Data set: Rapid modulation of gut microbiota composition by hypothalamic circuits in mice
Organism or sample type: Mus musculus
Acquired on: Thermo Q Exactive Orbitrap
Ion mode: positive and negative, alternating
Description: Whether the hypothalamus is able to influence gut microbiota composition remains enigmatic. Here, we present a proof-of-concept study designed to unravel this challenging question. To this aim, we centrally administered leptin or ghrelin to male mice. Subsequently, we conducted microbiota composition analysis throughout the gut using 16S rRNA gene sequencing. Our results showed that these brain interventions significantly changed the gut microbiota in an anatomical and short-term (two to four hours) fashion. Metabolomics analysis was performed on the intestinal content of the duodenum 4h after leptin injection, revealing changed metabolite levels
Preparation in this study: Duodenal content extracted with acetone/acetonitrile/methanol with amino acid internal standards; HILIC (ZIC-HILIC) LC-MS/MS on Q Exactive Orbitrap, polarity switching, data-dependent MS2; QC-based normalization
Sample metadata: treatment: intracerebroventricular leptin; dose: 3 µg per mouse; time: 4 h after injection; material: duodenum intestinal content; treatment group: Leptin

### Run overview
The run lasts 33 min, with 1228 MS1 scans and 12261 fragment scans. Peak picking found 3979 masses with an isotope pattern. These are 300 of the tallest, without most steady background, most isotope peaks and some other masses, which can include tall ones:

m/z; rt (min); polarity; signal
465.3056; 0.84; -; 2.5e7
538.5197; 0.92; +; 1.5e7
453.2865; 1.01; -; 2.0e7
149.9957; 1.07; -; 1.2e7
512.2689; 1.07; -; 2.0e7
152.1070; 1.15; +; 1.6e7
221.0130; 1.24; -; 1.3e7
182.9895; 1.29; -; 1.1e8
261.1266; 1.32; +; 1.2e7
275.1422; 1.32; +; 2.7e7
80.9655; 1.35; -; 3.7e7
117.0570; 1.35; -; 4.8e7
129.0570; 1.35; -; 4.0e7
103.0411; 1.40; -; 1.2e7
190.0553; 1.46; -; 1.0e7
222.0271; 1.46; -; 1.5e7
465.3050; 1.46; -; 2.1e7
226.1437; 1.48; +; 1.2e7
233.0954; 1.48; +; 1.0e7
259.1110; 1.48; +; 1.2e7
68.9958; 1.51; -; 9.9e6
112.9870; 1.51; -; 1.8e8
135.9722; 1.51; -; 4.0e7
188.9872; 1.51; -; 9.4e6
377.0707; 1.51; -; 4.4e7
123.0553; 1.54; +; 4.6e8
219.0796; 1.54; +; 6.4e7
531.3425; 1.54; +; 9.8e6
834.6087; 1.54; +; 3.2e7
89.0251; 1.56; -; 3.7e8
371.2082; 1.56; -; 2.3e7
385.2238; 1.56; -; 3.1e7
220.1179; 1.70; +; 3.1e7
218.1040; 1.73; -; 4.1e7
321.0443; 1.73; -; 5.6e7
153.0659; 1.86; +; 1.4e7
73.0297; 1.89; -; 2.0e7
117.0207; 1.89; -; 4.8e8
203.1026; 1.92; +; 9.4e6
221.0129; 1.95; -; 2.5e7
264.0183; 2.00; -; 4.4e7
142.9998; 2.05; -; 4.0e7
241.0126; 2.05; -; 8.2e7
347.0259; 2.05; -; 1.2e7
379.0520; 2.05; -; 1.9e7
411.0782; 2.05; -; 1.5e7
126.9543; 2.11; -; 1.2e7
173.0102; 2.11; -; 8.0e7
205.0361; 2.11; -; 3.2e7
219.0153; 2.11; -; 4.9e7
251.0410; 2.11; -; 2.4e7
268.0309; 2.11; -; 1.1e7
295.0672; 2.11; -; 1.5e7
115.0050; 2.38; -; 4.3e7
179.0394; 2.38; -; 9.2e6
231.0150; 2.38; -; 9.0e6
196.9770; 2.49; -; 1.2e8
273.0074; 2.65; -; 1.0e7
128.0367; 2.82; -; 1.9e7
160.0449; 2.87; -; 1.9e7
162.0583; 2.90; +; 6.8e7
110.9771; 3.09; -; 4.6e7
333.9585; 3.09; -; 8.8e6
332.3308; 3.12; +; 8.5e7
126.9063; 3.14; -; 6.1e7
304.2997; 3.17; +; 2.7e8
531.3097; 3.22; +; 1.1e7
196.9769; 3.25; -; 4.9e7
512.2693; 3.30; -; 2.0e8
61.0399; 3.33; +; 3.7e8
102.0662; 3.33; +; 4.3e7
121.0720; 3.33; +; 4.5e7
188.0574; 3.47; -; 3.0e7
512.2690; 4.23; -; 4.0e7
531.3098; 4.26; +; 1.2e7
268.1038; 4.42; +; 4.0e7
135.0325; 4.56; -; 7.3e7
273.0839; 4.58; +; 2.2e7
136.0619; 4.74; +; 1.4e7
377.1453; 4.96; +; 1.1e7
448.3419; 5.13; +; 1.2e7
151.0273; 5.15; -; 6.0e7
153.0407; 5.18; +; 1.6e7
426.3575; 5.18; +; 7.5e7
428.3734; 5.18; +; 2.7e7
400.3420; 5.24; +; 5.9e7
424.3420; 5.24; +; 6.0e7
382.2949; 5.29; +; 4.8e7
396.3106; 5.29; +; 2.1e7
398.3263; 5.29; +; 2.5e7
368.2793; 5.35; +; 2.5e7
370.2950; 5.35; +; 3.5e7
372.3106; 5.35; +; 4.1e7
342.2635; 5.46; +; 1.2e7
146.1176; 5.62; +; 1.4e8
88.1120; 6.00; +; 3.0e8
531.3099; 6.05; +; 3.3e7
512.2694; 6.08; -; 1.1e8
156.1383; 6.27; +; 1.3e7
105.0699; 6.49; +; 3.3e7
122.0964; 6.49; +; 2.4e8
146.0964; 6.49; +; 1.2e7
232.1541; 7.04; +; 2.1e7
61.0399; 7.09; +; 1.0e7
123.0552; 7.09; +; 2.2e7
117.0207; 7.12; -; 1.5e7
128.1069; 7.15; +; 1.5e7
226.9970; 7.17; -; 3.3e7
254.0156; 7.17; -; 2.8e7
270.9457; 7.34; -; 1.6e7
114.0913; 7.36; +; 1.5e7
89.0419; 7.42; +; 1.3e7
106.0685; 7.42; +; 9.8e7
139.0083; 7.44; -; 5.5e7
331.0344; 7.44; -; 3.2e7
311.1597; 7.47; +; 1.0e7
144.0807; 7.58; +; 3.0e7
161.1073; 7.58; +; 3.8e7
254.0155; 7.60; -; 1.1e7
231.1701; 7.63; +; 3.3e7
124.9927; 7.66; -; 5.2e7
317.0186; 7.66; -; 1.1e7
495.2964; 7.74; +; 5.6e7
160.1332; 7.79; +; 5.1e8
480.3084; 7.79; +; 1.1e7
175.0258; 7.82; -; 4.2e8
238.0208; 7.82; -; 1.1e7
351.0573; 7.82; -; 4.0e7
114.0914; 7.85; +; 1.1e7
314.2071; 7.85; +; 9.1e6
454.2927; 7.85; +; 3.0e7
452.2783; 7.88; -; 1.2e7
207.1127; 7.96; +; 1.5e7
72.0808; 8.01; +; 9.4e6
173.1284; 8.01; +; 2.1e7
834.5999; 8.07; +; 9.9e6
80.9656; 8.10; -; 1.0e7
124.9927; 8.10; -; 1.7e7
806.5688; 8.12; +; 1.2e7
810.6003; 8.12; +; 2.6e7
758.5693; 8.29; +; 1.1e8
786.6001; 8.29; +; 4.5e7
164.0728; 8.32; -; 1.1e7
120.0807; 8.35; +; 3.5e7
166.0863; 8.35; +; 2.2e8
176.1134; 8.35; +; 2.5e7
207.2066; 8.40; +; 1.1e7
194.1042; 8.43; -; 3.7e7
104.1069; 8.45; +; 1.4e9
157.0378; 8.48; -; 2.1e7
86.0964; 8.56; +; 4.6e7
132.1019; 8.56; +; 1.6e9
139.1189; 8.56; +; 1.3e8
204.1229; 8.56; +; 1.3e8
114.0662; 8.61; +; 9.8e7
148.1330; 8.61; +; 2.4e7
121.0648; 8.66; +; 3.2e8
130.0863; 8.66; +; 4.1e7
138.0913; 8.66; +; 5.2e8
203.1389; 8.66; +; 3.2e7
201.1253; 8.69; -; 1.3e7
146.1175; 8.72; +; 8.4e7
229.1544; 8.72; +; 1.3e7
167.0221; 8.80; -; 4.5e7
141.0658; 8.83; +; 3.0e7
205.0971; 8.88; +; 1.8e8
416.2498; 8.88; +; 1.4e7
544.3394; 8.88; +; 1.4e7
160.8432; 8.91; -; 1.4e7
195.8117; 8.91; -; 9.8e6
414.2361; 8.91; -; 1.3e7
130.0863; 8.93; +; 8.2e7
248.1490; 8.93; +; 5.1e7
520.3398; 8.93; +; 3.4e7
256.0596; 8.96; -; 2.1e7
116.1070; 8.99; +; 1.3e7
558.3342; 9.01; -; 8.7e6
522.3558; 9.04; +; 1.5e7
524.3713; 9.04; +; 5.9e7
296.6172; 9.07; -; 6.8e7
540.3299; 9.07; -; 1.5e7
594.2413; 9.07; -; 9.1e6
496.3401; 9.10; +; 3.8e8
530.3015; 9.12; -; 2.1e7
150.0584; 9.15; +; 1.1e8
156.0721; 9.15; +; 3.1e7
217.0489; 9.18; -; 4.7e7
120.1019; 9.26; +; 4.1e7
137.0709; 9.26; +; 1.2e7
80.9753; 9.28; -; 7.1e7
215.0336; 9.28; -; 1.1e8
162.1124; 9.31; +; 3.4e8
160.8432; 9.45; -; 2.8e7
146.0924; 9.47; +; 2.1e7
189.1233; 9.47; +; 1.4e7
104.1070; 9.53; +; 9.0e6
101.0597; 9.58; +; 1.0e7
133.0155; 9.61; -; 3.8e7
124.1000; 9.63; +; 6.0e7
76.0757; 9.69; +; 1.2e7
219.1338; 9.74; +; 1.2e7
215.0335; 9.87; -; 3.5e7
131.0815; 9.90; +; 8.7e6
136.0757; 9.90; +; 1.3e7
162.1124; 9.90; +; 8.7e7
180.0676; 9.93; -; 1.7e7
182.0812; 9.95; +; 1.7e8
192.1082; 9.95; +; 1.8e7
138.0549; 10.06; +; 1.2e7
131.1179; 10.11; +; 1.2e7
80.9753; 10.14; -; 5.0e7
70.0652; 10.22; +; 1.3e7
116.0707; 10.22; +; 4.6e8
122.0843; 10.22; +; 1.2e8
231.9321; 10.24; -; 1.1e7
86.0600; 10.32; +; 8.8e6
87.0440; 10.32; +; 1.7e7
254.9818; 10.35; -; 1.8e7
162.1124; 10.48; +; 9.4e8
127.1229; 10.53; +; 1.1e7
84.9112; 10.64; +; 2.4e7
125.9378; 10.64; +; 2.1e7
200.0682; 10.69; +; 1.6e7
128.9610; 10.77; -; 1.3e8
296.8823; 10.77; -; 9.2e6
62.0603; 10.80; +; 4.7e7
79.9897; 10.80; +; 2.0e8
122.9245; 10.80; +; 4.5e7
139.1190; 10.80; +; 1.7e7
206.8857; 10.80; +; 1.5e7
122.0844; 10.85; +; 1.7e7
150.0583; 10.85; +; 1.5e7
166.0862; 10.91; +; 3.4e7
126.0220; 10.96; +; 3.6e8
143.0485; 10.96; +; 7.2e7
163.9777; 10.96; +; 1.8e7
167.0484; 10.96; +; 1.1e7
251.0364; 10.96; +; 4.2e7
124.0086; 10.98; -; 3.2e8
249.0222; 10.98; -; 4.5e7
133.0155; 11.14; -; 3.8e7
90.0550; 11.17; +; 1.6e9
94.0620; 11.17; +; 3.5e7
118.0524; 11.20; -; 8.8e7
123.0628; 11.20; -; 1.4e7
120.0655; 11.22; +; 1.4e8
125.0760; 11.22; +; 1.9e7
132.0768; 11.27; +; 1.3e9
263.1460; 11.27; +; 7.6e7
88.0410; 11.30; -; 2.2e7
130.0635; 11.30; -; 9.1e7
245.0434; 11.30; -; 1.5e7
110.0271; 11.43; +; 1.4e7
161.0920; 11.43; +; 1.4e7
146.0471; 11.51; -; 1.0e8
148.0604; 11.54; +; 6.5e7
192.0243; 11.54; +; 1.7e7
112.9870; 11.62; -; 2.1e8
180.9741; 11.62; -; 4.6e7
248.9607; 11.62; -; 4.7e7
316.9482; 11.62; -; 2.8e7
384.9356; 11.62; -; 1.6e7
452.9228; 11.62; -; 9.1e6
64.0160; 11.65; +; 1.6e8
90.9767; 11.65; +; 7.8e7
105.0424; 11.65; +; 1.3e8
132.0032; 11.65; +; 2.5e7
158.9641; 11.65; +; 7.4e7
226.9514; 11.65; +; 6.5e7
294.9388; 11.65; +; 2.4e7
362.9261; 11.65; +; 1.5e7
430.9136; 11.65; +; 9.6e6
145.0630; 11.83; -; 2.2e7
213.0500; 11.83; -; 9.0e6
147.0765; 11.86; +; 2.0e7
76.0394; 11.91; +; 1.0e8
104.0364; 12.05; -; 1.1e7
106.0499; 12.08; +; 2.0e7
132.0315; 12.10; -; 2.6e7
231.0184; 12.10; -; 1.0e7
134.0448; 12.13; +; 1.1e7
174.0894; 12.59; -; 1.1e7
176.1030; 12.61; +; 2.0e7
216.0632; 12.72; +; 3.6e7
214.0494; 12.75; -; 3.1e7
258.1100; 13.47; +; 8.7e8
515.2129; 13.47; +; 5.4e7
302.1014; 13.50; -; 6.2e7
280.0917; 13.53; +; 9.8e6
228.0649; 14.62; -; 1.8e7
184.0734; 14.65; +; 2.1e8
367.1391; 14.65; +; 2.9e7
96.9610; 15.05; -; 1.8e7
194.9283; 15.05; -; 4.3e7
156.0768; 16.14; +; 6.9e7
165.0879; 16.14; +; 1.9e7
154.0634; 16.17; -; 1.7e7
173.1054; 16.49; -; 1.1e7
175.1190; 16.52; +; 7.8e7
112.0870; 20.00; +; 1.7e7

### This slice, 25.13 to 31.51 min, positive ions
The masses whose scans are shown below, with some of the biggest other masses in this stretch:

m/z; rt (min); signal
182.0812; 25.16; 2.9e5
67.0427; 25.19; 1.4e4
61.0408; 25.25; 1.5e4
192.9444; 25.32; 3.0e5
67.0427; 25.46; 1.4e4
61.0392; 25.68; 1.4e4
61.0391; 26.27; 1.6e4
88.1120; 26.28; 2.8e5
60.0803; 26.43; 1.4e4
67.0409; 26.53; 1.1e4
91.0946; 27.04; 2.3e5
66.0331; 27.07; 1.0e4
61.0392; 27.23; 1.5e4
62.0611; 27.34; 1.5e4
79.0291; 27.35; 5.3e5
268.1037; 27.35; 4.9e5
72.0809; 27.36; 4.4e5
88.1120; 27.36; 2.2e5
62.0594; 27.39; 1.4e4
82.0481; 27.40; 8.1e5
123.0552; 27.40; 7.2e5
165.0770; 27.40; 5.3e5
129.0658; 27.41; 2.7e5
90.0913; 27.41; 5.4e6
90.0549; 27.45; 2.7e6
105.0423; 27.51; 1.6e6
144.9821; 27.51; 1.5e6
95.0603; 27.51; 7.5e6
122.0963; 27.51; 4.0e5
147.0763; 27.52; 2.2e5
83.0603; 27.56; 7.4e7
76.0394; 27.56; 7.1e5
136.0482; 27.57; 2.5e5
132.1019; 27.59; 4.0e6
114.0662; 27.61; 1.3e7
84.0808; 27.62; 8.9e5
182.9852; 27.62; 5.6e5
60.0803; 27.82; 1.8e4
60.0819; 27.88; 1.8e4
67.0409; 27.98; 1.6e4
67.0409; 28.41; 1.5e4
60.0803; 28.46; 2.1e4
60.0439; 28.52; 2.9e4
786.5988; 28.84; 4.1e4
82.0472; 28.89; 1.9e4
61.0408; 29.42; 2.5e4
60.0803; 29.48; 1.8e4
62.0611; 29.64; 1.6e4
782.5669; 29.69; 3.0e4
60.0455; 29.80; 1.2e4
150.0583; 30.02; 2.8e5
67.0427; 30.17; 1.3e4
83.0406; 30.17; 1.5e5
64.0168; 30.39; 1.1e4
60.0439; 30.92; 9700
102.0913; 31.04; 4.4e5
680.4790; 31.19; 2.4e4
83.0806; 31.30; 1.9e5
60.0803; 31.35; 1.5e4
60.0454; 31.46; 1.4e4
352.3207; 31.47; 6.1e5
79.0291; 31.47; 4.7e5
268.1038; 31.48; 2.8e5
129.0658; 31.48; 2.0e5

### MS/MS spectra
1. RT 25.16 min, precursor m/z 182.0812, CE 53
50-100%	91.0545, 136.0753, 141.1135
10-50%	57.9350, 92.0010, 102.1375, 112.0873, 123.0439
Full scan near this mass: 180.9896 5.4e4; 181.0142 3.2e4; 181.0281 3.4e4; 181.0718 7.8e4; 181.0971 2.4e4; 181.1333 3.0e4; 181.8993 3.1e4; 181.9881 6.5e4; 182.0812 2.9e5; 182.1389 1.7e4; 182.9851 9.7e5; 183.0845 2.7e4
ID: Best ion formula, uncertain: C9H12NO3+. This spectrum alone may not be enough to confirm it.

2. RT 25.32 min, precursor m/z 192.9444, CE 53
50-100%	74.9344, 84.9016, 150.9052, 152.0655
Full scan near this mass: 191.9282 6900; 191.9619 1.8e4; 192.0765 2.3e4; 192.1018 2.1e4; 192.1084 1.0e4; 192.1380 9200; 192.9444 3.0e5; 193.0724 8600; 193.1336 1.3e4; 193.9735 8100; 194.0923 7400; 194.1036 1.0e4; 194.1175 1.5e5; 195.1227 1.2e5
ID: Likely inorganic or metal-containing ion.

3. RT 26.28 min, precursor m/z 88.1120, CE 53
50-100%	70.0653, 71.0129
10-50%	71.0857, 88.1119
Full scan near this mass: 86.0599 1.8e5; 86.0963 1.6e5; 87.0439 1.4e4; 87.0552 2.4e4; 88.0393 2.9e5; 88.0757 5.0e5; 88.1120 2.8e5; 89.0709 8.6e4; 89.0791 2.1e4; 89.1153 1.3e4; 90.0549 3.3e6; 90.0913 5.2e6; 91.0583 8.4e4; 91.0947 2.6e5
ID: Ion formula C5H14N+; adduct and structure open. The spectrum may be mixed.

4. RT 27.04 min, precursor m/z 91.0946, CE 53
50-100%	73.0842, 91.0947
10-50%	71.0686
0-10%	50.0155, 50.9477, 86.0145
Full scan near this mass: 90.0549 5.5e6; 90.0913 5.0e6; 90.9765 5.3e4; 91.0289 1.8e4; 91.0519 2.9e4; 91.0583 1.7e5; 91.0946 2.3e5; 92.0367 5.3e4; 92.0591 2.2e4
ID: Ion formula C4H12NO+; adduct and structure open. The selected precursor is its M+1 isotope peak. The spectrum may be mixed.

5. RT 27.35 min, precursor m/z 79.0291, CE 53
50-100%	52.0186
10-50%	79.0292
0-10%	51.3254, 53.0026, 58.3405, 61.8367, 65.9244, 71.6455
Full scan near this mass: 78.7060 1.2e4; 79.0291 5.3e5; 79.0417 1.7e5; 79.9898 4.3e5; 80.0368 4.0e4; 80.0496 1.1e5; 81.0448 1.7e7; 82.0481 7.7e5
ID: Likely formula C4H2N2 ([M+H]+, ion C4H3N2+).
Annotated peaks: 52.0186 C3H2N+ (loss of HCN) | 79.0292 C4H3N2+ (precursor)
Ranked candidates for C4H2N2 [M+H]+: 0.12 fumaronitrile, N#CC=CC#N | 0.03 2,6-diazabicyclo[2.2.0]hexa-1(6),2,4-triene, c1nc2ncc1-2 | 0.85 other

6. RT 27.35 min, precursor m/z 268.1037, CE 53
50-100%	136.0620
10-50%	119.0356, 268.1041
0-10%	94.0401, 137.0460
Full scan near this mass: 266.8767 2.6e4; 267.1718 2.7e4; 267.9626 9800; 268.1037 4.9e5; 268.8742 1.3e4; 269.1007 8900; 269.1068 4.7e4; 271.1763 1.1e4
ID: [M+H]+ of C10H13N5O4, probably Adenosine, Nc1ncnc2c1ncn2C1OC(CO)C(O)C1O. Likely class: Purine nucleosides.
Annotated peaks: 94.0401 C4H4N3+ | 119.0356 C5H3N4+ | 136.0620 C5H6N5+ protonated adenine | 137.0460 C5H5N4O+ | 268.1041 C10H14N5O4+ (precursor)
Ranked candidates for C10H13N5O4 [M+H]+: 0.84 Adenosine, Nc1ncnc2c1ncn2C1OC(CO)C(O)C1O | 0.16 other

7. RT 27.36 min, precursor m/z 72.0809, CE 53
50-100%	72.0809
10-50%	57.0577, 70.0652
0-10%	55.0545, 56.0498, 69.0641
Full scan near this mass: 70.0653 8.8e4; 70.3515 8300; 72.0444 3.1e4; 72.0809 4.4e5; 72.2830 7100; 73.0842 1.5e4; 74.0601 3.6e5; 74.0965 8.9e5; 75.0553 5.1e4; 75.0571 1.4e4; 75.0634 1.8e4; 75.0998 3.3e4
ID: Ion formula C4H10N+; adduct and structure open. Possibly formed in the source.
Annotated peaks: 55.0545 C4H7+ (loss of NH3) | 56.0498 C3H6N+ (loss of CH4) | 72.0809 C4H10N+ (precursor)

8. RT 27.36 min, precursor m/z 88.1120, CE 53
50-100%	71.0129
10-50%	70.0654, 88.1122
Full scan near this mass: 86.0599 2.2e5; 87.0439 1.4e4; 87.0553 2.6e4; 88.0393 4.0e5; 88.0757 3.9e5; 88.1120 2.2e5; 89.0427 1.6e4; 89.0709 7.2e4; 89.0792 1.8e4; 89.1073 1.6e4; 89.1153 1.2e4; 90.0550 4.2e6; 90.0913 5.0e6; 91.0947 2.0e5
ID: Best ion formula, uncertain: C5H14N+. The spectrum may be mixed.

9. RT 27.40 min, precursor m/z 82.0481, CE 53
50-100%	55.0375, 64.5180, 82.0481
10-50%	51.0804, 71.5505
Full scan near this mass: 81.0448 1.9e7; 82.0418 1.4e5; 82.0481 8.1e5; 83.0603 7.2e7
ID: Ion formula C4H5N2+; adduct and structure open. The selected precursor is its M+1 isotope peak.

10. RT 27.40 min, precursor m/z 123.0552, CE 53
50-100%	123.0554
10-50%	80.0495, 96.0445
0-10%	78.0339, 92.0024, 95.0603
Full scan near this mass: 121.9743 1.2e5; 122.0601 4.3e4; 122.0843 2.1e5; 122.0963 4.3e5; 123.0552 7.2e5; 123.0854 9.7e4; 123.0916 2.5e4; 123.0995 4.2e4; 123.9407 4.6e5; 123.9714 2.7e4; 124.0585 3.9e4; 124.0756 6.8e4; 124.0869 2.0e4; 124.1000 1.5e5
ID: [M+H]+ of C6H6N2O, probably Nicotinamide, NC(=O)c1cccnc1. Likely class: Pyridines and derivatives.
Annotated peaks: 78.0339 C5H4N+ (loss of CH3NO) | 80.0495 C5H6N+ (loss of HNCO) | 95.0603 C5H7N2+ (loss of CO) | 96.0445 C5H6NO+ (loss of HCN) | 123.0554 C6H7N2O+ (precursor)
Ranked candidates for C6H6N2O [M+H]+: 0.89 Nicotinamide, NC(=O)c1cccnc1 | 0.04 Isonicotinamide, NC(=O)c1ccncc1 | 0.07 other

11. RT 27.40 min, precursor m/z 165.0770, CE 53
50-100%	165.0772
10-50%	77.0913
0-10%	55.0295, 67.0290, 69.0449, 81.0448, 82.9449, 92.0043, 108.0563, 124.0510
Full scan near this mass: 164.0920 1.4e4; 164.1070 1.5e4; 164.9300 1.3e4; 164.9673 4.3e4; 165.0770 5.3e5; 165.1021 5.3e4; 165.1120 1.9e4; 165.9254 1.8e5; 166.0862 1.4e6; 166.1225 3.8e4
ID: Ion formula C7H9N4O+; adduct and structure open.
Annotated peaks: 55.0295 C2H3N2+ | 67.0290 C3H3N2+ (loss of C4H6N2O) | 69.0449 C3H5N2+ (loss of C4H4N2O) | 81.0448 C4H5N2+ (loss of C3H4N2O) | 108.0563 C5H6N3+ (loss of C2H3NO) | 124.0510 C5H6N3O+ (loss of C2H3N) | 165.0772 C7H9N4O+ (precursor)

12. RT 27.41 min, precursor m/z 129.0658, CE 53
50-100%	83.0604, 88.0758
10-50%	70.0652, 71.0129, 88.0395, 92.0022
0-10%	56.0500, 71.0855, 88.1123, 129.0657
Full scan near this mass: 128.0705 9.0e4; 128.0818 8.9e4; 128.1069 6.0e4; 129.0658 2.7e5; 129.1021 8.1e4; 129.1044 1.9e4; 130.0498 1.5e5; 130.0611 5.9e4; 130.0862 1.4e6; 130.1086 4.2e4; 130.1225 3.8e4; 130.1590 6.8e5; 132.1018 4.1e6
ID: Ion formula C5H9N2O2+; adduct and structure open. Likely class: Carboxylic acids and derivatives.
Annotated peaks: 56.0500 C3H6N+ (loss of C2H3NO2) | 70.0652 C4H8N+ (loss of CHNO2) | 71.0129 C3H3O2+ (loss of C2H6N2) | 83.0604 C4H7N2+ (loss of CH2O2) | 88.0395 C3H6NO2+ (loss of C2H3N) | 129.0657 C5H9N2O2+ (precursor)

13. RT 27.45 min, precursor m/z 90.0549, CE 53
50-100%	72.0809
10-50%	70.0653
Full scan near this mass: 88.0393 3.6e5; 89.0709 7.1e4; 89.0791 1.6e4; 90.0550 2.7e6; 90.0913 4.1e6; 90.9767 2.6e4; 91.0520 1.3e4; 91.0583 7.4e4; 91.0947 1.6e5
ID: Ion formula C3H8NO2+; adduct and structure open. Some main peaks are unassigned, so the spectrum may be mixed. The spectrum may be mixed.

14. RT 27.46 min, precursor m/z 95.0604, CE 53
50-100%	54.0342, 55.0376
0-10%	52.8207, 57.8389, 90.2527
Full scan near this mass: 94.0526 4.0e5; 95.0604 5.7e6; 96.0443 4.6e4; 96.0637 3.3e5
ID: Ion formula C5H7N2+; adduct and structure open. Possibly formed in the source. Some main peaks are unassigned, so the spectrum may be mixed.

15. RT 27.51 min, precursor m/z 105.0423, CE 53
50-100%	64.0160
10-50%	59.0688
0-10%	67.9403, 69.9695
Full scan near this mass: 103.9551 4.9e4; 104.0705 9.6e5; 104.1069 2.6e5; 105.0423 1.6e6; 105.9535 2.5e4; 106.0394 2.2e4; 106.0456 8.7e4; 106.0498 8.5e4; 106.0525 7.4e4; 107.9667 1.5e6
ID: Best ion formula, uncertain: C4H6N2Na+. A better scan would help confirm this.
Annotated peaks: 64.0160 C2H3NNa+ (loss of C2H3N)

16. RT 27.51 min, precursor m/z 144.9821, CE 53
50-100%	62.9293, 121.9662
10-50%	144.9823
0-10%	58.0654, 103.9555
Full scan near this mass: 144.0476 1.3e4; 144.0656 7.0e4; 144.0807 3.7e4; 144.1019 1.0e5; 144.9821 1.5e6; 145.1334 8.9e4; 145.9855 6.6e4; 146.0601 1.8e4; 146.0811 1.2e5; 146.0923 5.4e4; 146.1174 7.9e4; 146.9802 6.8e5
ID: Likely inorganic or metal-containing ion.

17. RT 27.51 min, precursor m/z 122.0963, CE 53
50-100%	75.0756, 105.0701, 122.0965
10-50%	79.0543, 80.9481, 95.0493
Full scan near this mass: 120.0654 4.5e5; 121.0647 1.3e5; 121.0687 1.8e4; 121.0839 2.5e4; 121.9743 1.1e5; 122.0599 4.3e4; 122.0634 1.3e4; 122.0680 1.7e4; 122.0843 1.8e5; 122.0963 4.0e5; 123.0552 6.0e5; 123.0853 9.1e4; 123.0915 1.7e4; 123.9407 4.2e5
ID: Ion formula C8H12N+; adduct and structure open.

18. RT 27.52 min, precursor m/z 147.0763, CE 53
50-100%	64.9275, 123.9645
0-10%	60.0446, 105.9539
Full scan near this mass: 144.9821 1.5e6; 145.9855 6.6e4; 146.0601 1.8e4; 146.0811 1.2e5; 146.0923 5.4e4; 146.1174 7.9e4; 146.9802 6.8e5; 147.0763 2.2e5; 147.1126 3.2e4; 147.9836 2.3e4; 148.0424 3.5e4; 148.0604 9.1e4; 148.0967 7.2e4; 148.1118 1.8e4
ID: Ion formula C5H11N2O3+; adduct and structure open. Some main peaks are unassigned, so the spectrum may be mixed. The spectrum may be mixed.

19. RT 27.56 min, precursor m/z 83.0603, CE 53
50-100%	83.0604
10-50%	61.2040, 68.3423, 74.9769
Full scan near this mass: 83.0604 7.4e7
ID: Ion formula C4H7N2+; adduct and structure open. A better scan would help confirm this. Some main peaks are unassigned, so the spectrum may be mixed.

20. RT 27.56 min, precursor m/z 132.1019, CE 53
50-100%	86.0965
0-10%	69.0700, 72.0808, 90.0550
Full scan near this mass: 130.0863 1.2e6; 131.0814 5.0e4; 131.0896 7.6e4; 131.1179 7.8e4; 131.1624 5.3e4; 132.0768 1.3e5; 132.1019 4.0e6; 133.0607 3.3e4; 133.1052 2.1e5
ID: Tentatively Leucine, CC(C)CC(N)C(=O)O or a related isomer (C6H13NO2, [M+H]+). Likely class: Carboxylic acids and derivatives.
Annotated peaks: 69.0700 C5H9+ (loss of CH5NO2) | 72.0808 C4H10N+ (loss of C2H4O2) | 86.0965 C5H12N+ (loss of CH2O2) | 90.0550 C3H8NO2+ (loss of C3H6)

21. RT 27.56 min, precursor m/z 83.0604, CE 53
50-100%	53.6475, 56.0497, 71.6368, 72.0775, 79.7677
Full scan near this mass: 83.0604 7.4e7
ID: Likely formula C4H6N2 ([M+H]+, ion C4H7N2+). Some main peaks are unassigned, so the spectrum may be mixed.

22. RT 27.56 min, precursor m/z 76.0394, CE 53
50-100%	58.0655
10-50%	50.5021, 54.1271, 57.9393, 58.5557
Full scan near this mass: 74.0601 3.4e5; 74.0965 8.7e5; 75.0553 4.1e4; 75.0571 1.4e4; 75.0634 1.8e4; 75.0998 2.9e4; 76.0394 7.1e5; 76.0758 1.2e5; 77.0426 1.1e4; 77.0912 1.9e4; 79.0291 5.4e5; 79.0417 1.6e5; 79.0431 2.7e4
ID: Best ion formula, uncertain: C2H6NO2+. A better scan would help confirm this. Some main peaks are unassigned, so the spectrum may be mixed.

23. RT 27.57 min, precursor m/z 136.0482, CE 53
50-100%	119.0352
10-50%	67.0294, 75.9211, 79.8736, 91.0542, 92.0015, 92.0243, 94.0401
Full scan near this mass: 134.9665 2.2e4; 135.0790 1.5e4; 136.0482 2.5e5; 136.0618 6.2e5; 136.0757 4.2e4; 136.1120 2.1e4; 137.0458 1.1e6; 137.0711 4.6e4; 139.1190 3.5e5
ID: Ion formula C4H7N3NaO+; adduct and structure open. This ion alone may not settle the call. The spectrum may be mixed.

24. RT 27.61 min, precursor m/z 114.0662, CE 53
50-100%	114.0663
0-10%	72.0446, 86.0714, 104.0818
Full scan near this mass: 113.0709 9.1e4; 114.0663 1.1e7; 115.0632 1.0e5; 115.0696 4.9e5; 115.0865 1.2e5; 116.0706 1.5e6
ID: [M+H]+ of C4H7N3O, probably Creatinine, CN1CC(=O)NC1=N.
Annotated peaks: 72.0446 C3H6NO+ (loss of CH2N2) | 86.0714 C3H8N3+ (loss of CO) | 114.0663 C4H8N3O+ (precursor)
Ranked candidates: 0.71 Creatinine, CN1CC(=O)NC1=N as [M+H]+ | 0.05 Creatine, CN(CC(=O)O)C(=N)N as [M+H-H2O]+ | 0.24 other

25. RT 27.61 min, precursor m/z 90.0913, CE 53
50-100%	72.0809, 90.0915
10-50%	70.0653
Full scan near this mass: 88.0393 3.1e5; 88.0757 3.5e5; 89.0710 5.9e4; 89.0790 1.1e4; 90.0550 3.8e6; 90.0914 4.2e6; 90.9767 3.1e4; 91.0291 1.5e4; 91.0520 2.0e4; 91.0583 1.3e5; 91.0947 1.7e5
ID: [M+H]+ of C4H11NO, probably Dimethylethanolamine, CN(C)CCO. Likely class: Organonitrogen compounds.
Annotated peaks: 72.0809 C4H10N+ (loss of H2O) | 90.0915 C4H12NO+ (precursor)
Ranked candidates for C4H11NO [M+H]+: 0.77 Dimethylethanolamine, CN(C)CCO | 0.23 other

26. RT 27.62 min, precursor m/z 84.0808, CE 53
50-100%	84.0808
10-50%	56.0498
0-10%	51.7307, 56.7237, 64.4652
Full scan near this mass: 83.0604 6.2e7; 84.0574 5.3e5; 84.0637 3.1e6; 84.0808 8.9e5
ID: Ion formula C5H10N+; adduct and structure open. A better scan would help confirm this. The spectrum may be mixed.
Annotated peaks: 56.0498 C3H6N+ (loss of C2H4) | 84.0808 C5H10N+ (precursor)
Ranked candidates for C5H9N [M+H]+: 0.13 Pentanenitrile, CCCCC#N | 0.04 2-Methylbutyronitrile, CCC(C)C#N | 0.83 other

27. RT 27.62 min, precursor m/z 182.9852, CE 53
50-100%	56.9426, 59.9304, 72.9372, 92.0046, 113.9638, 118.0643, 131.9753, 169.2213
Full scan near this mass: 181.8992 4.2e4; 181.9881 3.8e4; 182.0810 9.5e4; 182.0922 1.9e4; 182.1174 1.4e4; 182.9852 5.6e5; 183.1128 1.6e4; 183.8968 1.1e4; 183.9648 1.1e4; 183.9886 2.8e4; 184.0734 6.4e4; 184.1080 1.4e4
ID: Likely inorganic or metal-containing ion.

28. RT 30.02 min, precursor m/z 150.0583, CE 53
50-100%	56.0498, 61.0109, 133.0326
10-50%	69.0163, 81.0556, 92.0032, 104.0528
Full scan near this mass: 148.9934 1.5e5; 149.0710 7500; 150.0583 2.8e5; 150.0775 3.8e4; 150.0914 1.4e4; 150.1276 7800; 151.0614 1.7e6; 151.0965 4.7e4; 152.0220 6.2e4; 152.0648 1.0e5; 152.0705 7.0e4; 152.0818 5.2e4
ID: Precursor loses NH3 to 133.0326, CH2O2 to 104.0528. Fragments with one fitting formula: 56.0498 C3H6N+. No formula scored well. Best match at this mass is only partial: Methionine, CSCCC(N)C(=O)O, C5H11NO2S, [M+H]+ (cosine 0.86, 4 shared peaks).

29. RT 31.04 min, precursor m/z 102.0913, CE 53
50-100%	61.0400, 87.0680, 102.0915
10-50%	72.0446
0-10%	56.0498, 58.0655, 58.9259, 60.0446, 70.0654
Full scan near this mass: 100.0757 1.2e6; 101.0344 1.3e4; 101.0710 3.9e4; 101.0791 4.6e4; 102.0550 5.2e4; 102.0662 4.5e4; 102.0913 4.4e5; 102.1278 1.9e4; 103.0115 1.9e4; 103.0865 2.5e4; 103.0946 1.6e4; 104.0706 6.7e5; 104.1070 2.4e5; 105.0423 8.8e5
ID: Ion formula C5H12NO+; adduct and structure open.
Annotated peaks: 56.0498 C3H6N+ (loss of C2H6O) | 58.0655 C3H8N+ (loss of C2H4O) | 60.0446 C2H6NO+ (loss of C3H6) | 70.0654 C4H8N+ (loss of CH4O) | 72.0446 C3H6NO+ (loss of C2H6) | 102.0915 C5H12NO+ (precursor)

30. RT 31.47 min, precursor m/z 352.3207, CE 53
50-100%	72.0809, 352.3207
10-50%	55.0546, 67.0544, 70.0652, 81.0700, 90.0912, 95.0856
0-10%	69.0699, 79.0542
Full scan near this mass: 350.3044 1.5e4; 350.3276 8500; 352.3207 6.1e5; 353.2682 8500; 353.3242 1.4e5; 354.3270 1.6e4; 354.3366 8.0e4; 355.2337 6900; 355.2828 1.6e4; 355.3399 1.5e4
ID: Tentatively 2-(dimethylamino)ethyl (9Z,12Z)-octadeca-9,12-dienoate, CCCCCC=CCC=CCCCCCCCC(=O)OCCN(C)C or a related isomer (C22H41NO2, [M+H]+).
Annotated peaks: 55.0546 C4H7+ | 67.0544 C5H7+ | 69.0699 C5H9+ | 70.0652 C4H8N+ | 72.0809 C4H10N+ | 79.0542 C6H7+ | 81.0700 C6H9+ | 90.0912 C4H12NO+ | 95.0856 C7H11+ | 352.3207 C22H42NO2+ (precursor)

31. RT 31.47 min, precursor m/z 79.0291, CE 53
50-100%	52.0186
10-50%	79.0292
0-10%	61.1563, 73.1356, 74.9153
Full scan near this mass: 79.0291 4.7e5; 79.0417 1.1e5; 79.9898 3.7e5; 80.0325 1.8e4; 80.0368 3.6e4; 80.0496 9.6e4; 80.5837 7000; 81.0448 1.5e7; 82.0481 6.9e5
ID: Likely formula C4H2N2 ([M+H]+, ion C4H3N2+). A better scan would help confirm this.
Annotated peaks: 52.0186 C3H2N+ (loss of HCN) | 79.0292 C4H3N2+ (precursor)

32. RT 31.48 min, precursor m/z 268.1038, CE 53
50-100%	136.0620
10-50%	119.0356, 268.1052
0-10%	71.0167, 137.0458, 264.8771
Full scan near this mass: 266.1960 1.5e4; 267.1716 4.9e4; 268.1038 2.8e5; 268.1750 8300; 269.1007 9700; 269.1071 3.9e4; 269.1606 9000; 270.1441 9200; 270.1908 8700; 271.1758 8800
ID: [M+H]+ of C10H13N5O4, probably Adenosine, Nc1ncnc2c1ncn2C1OC(CO)C(O)C1O. Likely class: Purine nucleosides.
Annotated peaks: 119.0356 C5H3N4+ | 136.0620 C5H6N5+ protonated adenine | 137.0458 C5H5N4O+ | 268.1052 C10H14N5O4+ (precursor)
Ranked candidates for C10H13N5O4 [M+H]+: 0.84 Adenosine, Nc1ncnc2c1ncn2C1OC(CO)C(O)C1O | 0.16 other

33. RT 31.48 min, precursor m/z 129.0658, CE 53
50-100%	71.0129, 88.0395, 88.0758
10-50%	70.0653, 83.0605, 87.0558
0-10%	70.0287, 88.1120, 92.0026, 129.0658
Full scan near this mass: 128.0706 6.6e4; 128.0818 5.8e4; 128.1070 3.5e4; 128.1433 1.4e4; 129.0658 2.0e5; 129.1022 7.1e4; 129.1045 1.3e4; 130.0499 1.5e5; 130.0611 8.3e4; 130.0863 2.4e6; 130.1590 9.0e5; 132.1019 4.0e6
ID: Ion formula C5H9N2O2+; adduct and structure open. Likely class: Carboxylic acids and derivatives.
Annotated peaks: 70.0287 C3H4NO+ (loss of C2H5NO) | 70.0653 C4H8N+ (loss of CHNO2) | 71.0129 C3H3O2+ (loss of C2H6N2) | 83.0605 C4H7N2+ (loss of CH2O2) | 87.0558 C3H7N2O+ (loss of C2H2O) | 88.0395 C3H6NO2+ (loss of C2H3N) | 129.0658 C5H9N2O2+ (precursor)

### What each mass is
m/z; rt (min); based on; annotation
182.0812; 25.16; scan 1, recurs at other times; tentatively C9H12NO3+ (perhaps background, or a peak's tail)
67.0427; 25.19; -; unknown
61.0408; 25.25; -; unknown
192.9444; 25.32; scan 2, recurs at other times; probably an inorganic or metal-containing ion (perhaps background, or a peak's tail)
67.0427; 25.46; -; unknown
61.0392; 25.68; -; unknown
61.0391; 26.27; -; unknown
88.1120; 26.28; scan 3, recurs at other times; probably C5H14N+ (the spectrum may be mixed) (perhaps background, or a peak's tail)
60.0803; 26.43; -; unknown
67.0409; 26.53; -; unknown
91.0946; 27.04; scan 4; perhaps an isotope peak of C4H12NO+
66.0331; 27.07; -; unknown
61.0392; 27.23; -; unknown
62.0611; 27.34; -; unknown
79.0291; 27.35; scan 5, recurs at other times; probably C4H2N2 [M+H]+ (perhaps background, or a peak's tail)
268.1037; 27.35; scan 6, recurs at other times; likely Adenosine, C10H13N5O4 [M+H]+ (perhaps background, or a peak's tail)
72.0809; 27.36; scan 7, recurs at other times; C4H10N+ (perhaps background, or a peak's tail)
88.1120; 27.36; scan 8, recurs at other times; tentatively C5H14N+ (the spectrum may be mixed) (perhaps background, or a peak's tail)
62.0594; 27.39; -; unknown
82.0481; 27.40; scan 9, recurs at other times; perhaps an isotope peak of C4H5N2+ (perhaps background, or a peak's tail)
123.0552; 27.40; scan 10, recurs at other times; likely Nicotinamide, C6H6N2O [M+H]+ (perhaps background, or a peak's tail)
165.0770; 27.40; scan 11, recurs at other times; C7H9N4O+ (perhaps background, or a peak's tail)
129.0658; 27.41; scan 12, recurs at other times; C5H9N2O2+ (perhaps background, or a peak's tail)
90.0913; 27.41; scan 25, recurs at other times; likely Dimethylethanolamine, C4H11NO [M+H]+ (perhaps background, or a peak's tail)
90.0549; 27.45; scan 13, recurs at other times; probably C3H8NO2+ (the spectrum may be mixed) (perhaps background, or a peak's tail)
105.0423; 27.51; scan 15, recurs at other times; tentatively C4H6N2Na+ (perhaps background, or a peak's tail)
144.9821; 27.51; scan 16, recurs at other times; probably an inorganic or metal-containing ion (perhaps background, or a peak's tail)
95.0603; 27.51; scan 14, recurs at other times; probably C5H7N2+ (the spectrum may be mixed) (perhaps background, or a peak's tail)
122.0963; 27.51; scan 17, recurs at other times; probably C8H12N+ (perhaps background, or a peak's tail)
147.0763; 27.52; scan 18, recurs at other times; probably C5H11N2O3+ (the spectrum may be mixed) (perhaps background, or a peak's tail)
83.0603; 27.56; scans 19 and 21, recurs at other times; probably C4H6N2 [M+H]+ (the spectrum may be mixed) (perhaps background, or a peak's tail)
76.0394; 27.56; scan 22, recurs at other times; tentatively C2H6NO2+ (the spectrum may be mixed) (perhaps background, or a peak's tail)
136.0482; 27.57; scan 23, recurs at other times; probably C4H7N3NaO+ (the spectrum may be mixed) (perhaps background, or a peak's tail)
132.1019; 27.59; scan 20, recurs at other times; tentatively Leucine or an isomer, C6H13NO2 [M+H]+ (perhaps background, or a peak's tail)
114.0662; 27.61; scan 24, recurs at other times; likely Creatinine, C4H7N3O [M+H]+ (perhaps background, or a peak's tail)
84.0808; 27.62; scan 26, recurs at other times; probably C5H10N+ (the spectrum may be mixed) (perhaps background, or a peak's tail)
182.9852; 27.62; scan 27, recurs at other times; probably an inorganic or metal-containing ion (perhaps background, or a peak's tail)
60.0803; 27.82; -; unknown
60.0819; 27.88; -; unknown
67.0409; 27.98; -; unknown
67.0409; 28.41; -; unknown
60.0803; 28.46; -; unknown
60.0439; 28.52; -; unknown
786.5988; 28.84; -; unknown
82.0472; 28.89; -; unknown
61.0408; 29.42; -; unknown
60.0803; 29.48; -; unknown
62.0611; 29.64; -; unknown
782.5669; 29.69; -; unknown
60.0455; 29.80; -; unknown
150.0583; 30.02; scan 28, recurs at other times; unknown (perhaps background, or a peak's tail)
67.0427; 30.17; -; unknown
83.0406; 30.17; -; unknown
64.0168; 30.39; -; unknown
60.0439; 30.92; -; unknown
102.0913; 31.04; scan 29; C5H12NO+
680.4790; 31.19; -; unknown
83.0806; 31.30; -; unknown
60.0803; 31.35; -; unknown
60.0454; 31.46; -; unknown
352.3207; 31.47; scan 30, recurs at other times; tentatively 2-(dimethylamino)ethyl (9Z,12Z)-octadeca-9,12-dienoate or an isomer, C22H41NO2 [M+H]+ (perhaps background, or a peak's tail)
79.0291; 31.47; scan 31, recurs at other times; probably C4H2N2 [M+H]+ (perhaps background, or a peak's tail)
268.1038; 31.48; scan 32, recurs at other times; likely Adenosine, C10H13N5O4 [M+H]+ (perhaps background, or a peak's tail)
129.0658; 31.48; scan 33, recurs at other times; C5H9N2O2+ (perhaps background, or a peak's tail)